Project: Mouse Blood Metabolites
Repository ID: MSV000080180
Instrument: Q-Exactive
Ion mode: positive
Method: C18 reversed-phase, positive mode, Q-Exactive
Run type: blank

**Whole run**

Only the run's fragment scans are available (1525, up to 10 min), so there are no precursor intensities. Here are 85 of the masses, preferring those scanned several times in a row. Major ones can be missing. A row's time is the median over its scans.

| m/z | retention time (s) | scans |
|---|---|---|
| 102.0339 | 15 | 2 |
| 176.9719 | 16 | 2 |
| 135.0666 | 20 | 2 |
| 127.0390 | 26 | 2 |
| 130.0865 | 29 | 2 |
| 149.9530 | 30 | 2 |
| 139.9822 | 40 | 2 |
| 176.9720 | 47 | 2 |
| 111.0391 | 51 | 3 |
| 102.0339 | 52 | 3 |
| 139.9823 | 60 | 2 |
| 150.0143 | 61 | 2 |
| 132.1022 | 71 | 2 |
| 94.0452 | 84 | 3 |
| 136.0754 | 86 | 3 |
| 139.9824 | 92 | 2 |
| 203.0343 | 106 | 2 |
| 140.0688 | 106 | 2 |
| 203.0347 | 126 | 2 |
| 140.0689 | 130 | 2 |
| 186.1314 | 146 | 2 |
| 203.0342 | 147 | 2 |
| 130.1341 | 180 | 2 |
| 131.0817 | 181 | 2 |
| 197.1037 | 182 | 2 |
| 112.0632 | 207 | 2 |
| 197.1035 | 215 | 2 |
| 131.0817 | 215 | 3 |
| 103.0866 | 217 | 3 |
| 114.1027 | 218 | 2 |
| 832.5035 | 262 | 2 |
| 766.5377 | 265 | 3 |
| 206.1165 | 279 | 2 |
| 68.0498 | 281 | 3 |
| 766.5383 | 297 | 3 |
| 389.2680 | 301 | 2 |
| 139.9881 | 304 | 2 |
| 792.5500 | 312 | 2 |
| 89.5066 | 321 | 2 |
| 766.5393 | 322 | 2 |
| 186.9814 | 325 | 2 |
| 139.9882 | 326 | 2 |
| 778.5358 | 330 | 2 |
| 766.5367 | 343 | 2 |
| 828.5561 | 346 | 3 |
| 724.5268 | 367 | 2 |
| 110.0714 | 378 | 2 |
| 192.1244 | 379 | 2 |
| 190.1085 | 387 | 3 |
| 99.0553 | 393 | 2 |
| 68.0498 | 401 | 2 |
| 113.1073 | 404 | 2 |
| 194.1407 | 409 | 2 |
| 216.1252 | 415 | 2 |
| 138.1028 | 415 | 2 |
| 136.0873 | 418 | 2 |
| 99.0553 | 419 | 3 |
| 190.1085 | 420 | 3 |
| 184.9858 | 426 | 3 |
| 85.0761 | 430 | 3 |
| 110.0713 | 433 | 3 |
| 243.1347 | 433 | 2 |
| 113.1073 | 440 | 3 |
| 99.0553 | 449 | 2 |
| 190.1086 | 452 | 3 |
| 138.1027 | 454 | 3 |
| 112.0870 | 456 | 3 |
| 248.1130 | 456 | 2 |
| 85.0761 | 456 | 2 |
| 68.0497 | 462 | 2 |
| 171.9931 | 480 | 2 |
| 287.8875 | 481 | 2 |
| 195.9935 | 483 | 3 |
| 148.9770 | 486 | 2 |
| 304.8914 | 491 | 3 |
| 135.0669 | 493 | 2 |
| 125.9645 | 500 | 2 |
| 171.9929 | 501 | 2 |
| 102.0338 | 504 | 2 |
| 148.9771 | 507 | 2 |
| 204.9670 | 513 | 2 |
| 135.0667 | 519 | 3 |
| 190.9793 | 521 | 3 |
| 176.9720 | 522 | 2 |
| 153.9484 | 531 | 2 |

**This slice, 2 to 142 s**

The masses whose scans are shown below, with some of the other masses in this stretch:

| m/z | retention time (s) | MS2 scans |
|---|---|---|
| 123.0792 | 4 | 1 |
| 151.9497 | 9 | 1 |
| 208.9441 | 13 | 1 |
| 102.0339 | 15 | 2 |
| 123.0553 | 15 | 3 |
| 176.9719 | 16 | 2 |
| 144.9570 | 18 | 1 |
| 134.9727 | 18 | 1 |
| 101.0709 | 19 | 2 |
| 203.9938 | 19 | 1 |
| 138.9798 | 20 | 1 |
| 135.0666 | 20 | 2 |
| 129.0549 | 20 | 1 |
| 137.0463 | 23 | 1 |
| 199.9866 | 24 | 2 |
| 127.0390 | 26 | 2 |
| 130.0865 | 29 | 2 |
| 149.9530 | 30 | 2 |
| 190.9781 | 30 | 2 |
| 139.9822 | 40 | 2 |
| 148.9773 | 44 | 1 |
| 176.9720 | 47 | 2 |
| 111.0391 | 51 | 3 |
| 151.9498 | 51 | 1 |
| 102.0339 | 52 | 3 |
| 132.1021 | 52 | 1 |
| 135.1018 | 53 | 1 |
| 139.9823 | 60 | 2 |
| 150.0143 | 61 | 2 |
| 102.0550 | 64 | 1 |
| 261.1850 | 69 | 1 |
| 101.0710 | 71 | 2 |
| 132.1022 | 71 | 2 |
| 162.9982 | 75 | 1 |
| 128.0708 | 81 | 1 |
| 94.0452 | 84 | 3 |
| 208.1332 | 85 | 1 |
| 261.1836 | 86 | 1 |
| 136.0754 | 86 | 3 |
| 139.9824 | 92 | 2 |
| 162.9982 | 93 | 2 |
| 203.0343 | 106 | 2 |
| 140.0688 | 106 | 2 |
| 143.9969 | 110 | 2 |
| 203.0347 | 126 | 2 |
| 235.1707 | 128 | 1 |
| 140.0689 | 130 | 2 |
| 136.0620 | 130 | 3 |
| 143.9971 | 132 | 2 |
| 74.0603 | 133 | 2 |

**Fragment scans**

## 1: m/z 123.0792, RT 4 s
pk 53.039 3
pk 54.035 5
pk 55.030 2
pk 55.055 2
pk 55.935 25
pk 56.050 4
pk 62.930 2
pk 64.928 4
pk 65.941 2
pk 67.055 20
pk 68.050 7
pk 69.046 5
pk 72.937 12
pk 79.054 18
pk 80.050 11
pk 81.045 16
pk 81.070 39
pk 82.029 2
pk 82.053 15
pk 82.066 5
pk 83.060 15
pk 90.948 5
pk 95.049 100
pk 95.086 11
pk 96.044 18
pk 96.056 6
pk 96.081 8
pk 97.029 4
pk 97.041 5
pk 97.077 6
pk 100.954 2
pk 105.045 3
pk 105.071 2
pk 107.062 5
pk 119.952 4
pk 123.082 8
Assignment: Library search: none. No confident formula. Neutral losses: C2H4 to 95.049. By mass alone: 95.086 C7H11+, 83.060 C4H7N2+, 81.070 C6H9+, 81.045 C4H5N2+, 80.050 C5H6N+, 79.054 C6H7+, 68.050 C4H6N+, 67.055 C5H7+, 54.035 C3H4N+.

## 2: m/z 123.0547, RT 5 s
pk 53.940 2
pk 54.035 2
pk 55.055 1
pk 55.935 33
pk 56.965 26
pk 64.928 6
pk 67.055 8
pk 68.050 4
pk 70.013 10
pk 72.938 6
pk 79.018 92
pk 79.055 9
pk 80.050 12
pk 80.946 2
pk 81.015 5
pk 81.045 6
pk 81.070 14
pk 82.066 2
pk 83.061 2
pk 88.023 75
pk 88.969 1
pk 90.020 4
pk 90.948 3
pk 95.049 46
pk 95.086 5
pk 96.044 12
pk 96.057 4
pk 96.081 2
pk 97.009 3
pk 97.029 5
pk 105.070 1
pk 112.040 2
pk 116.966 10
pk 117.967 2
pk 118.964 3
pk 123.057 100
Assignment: Ion C6H7N2O+, likely [M+H]+ of C6H6N2O; structure open.

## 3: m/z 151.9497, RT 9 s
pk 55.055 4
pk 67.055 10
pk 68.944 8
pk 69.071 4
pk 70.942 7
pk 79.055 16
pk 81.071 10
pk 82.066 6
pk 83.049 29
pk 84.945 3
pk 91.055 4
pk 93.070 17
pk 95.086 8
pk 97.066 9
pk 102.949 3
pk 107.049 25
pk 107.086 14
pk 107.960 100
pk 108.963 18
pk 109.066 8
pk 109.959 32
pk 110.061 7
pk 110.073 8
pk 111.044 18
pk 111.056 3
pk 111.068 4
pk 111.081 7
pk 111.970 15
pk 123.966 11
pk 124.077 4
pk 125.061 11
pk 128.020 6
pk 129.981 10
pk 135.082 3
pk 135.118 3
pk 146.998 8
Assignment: Reads as inorganic or metal-containing ion. This scan alone may not settle the call. Estimated probability 0.78.

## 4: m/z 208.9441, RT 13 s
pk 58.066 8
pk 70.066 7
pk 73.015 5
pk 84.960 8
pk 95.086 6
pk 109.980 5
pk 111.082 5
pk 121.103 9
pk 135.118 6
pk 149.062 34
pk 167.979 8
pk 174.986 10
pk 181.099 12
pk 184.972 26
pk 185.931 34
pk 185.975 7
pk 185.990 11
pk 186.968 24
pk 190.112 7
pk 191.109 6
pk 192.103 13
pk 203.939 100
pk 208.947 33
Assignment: Reads as inorganic or metal-containing ion. Estimated probability 0.80.

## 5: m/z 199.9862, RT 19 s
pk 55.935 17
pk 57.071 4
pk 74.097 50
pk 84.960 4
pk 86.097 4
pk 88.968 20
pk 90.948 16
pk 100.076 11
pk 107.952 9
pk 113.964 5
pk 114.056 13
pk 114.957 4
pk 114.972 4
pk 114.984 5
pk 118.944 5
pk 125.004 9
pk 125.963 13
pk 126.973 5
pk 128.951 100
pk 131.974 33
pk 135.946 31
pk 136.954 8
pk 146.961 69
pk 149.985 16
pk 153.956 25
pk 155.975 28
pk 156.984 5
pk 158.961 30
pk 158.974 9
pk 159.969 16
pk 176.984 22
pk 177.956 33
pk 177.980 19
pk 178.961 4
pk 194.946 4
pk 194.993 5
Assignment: Reads as inorganic or metal-containing ion. Estimated probability 0.80.

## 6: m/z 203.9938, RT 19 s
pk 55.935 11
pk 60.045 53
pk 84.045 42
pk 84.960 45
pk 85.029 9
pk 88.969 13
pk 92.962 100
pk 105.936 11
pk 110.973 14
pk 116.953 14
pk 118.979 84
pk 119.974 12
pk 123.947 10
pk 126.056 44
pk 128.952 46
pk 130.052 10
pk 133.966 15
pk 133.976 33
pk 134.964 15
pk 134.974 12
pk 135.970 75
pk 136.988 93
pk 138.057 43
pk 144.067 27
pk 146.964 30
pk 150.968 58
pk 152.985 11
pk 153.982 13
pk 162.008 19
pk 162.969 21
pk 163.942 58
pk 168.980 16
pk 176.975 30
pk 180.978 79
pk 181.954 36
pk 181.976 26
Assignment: Reads as inorganic or metal-containing ion. Estimated probability 0.80.

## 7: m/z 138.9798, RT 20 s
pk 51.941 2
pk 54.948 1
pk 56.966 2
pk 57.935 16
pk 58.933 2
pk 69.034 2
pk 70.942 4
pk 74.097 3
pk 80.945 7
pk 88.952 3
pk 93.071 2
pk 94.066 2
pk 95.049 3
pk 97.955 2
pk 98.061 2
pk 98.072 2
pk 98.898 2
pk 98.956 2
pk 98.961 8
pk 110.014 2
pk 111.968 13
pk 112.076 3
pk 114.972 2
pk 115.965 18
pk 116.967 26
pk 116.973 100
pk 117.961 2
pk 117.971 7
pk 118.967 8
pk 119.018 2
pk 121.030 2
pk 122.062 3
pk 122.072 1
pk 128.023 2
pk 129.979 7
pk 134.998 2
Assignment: Reads as inorganic or metal-containing ion. Estimated probability 0.80.

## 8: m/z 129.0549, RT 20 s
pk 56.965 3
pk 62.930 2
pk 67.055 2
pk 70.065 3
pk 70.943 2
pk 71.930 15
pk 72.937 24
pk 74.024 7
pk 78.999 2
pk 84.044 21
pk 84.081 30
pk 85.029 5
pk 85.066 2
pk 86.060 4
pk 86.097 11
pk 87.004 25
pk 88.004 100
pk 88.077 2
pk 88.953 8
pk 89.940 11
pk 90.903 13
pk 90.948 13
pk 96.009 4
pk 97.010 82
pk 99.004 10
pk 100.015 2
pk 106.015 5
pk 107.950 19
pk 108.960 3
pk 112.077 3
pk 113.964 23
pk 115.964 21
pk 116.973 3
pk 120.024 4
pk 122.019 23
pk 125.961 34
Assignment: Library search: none. No confident formula. By mass alone: 84.044 C4H6NO+, 74.024 C2H4NO2+. Often a marker: 84.044 (glutamate or glutamine fragment); isomers are possible.

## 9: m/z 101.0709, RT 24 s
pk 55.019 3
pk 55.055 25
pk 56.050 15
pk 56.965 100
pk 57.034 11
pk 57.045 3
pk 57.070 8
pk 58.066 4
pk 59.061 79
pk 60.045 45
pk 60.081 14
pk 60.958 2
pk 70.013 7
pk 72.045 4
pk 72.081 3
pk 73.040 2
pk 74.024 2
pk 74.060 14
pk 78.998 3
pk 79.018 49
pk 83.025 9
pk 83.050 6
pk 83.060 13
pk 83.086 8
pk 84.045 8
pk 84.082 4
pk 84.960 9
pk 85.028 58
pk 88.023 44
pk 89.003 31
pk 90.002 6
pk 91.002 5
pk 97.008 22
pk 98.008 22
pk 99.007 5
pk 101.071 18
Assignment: Ion formula C4H9N2O+; adduct and structure open. Some main peaks are unassigned, so the spectrum may be mixed.

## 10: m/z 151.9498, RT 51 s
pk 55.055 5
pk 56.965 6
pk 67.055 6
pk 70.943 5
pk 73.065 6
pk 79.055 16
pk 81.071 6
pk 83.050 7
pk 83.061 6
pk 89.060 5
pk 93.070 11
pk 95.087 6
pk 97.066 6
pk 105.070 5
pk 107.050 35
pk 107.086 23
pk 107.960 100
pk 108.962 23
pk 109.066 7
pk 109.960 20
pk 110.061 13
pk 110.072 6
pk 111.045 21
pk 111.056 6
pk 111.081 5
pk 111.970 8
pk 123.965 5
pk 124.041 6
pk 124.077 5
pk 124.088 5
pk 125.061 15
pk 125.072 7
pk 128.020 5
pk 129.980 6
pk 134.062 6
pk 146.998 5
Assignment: Reads as inorganic or metal-containing ion. This scan alone may not settle the call. Estimated probability 0.78.

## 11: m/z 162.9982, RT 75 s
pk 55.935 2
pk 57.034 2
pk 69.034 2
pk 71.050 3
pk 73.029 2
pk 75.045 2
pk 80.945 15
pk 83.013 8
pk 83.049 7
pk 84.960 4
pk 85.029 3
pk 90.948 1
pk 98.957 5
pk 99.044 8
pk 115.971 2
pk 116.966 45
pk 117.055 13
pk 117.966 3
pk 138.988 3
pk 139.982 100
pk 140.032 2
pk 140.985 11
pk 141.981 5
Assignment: Reads as inorganic or metal-containing ion. Estimated probability 0.80.

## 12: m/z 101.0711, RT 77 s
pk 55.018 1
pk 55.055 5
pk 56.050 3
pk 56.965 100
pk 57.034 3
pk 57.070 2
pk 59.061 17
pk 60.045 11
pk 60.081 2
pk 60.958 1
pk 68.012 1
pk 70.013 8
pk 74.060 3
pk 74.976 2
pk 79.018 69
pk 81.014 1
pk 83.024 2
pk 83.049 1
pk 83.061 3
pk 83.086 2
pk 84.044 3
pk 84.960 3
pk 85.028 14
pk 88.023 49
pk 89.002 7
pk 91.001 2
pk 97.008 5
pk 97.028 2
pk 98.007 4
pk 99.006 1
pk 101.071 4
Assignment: Tentative composition C4H9N2O+. This scan alone may not settle the call. Some main peaks are unassigned, so the spectrum may be mixed.

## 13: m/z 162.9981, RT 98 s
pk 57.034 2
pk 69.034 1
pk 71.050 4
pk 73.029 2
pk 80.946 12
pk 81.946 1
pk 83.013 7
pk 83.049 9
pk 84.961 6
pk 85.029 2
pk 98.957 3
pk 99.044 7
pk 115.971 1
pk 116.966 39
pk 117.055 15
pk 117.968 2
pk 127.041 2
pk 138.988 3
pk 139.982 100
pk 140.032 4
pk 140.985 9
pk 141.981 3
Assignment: Reads as inorganic or metal-containing ion. Estimated probability 0.80.

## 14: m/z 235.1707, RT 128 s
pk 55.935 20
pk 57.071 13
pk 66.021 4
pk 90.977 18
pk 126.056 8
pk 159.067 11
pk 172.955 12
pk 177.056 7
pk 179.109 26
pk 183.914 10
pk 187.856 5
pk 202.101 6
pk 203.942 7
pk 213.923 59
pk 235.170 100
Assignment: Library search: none. No confident formula. Neutral losses: C4H8 to 179.109. By mass alone: 57.071 C4H9+.

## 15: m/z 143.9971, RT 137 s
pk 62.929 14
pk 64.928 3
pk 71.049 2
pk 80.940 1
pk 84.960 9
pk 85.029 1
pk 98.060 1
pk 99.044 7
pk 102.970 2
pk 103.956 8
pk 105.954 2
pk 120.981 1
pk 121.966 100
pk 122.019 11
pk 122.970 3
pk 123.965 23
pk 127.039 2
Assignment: Reads as inorganic or metal-containing ion. Estimated probability 0.80.

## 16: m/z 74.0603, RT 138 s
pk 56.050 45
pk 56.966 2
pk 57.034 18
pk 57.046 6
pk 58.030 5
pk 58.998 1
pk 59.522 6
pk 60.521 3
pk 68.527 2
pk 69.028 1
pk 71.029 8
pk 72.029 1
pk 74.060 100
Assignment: Ion C3H8NO+, likely [M+H]+ of C3H7NO; structure open. Estimated probability 0.98.
Ranked candidates for C3H7NO [M+H]+:
- Aminoacetone, CC(=O)CN 0.39
- Propanamide, CCC(N)=O 0.04
- 3-Aminopropanal, NCCC=O 0.03
- not listed 0.54
Peak assignments:
- 56.050 C3H6N+
- 57.034 C3H5O+
- 58.030 C2H4NO+
- 74.060 precursor

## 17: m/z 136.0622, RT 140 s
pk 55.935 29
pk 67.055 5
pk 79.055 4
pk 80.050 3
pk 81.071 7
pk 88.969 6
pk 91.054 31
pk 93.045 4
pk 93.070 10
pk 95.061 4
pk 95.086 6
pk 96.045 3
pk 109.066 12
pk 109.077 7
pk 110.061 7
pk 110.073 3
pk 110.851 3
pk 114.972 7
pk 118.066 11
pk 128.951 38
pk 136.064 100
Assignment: Tentative composition C5H6N5+.

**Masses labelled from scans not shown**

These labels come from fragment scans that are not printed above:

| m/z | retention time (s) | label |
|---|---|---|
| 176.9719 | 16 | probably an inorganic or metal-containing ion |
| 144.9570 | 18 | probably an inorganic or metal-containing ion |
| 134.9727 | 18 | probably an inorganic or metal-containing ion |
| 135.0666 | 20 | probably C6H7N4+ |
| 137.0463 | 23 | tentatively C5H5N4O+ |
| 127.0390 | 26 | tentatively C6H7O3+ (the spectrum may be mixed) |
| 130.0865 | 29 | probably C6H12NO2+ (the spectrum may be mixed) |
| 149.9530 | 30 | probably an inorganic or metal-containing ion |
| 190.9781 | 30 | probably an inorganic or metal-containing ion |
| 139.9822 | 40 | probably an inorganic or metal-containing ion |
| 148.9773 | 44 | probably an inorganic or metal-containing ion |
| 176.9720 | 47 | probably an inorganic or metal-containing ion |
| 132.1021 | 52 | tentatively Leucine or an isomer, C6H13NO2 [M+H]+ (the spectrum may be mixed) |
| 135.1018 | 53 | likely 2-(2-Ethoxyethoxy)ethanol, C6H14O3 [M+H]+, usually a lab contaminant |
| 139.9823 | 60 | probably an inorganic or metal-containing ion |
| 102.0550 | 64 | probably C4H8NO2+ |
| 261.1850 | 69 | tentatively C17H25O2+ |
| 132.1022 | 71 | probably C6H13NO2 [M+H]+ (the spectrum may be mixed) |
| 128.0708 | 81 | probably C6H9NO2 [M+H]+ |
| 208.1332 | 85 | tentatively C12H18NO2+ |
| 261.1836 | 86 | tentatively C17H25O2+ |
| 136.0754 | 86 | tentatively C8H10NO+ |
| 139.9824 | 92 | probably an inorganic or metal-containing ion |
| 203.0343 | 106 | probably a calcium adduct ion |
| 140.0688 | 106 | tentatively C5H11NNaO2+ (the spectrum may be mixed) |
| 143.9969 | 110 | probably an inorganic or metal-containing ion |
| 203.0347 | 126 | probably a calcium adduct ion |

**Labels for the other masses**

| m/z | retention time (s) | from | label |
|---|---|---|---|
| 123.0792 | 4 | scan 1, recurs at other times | not assigned (perhaps background, or a peak's tail) |
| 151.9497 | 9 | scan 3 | probably an inorganic or metal-containing ion |
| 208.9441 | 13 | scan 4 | probably an inorganic or metal-containing ion |
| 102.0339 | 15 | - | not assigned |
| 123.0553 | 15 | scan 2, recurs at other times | probably C6H6N2O [M+H]+ (perhaps background, or a peak's tail) |
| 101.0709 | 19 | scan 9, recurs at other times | probably C4H9N2O+ (the spectrum may be mixed) (perhaps background, or a peak's tail) |
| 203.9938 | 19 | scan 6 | probably an inorganic or metal-containing ion |
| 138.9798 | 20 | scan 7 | probably an inorganic or metal-containing ion |
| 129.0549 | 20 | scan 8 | not assigned |
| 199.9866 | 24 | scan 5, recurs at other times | probably an inorganic or metal-containing ion (perhaps background, or a peak's tail) |
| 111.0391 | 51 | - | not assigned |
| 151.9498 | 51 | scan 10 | probably an inorganic or metal-containing ion |
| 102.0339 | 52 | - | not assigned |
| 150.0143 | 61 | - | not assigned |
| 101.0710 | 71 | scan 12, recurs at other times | tentatively C4H9N2O+ (the spectrum may be mixed) (perhaps background, or a peak's tail) |
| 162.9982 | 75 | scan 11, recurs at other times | probably an inorganic or metal-containing ion (perhaps background, or a peak's tail) |
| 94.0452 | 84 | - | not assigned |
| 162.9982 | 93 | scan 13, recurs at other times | probably an inorganic or metal-containing ion (perhaps background, or a peak's tail) |
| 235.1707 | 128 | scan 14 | not assigned |
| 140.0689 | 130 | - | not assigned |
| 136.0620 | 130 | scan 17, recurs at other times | tentatively C5H6N5+ (perhaps background, or a peak's tail) |
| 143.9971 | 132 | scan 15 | probably an inorganic or metal-containing ion |
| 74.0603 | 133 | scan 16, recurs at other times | probably C3H7NO [M+H]+ (perhaps background, or a peak's tail) |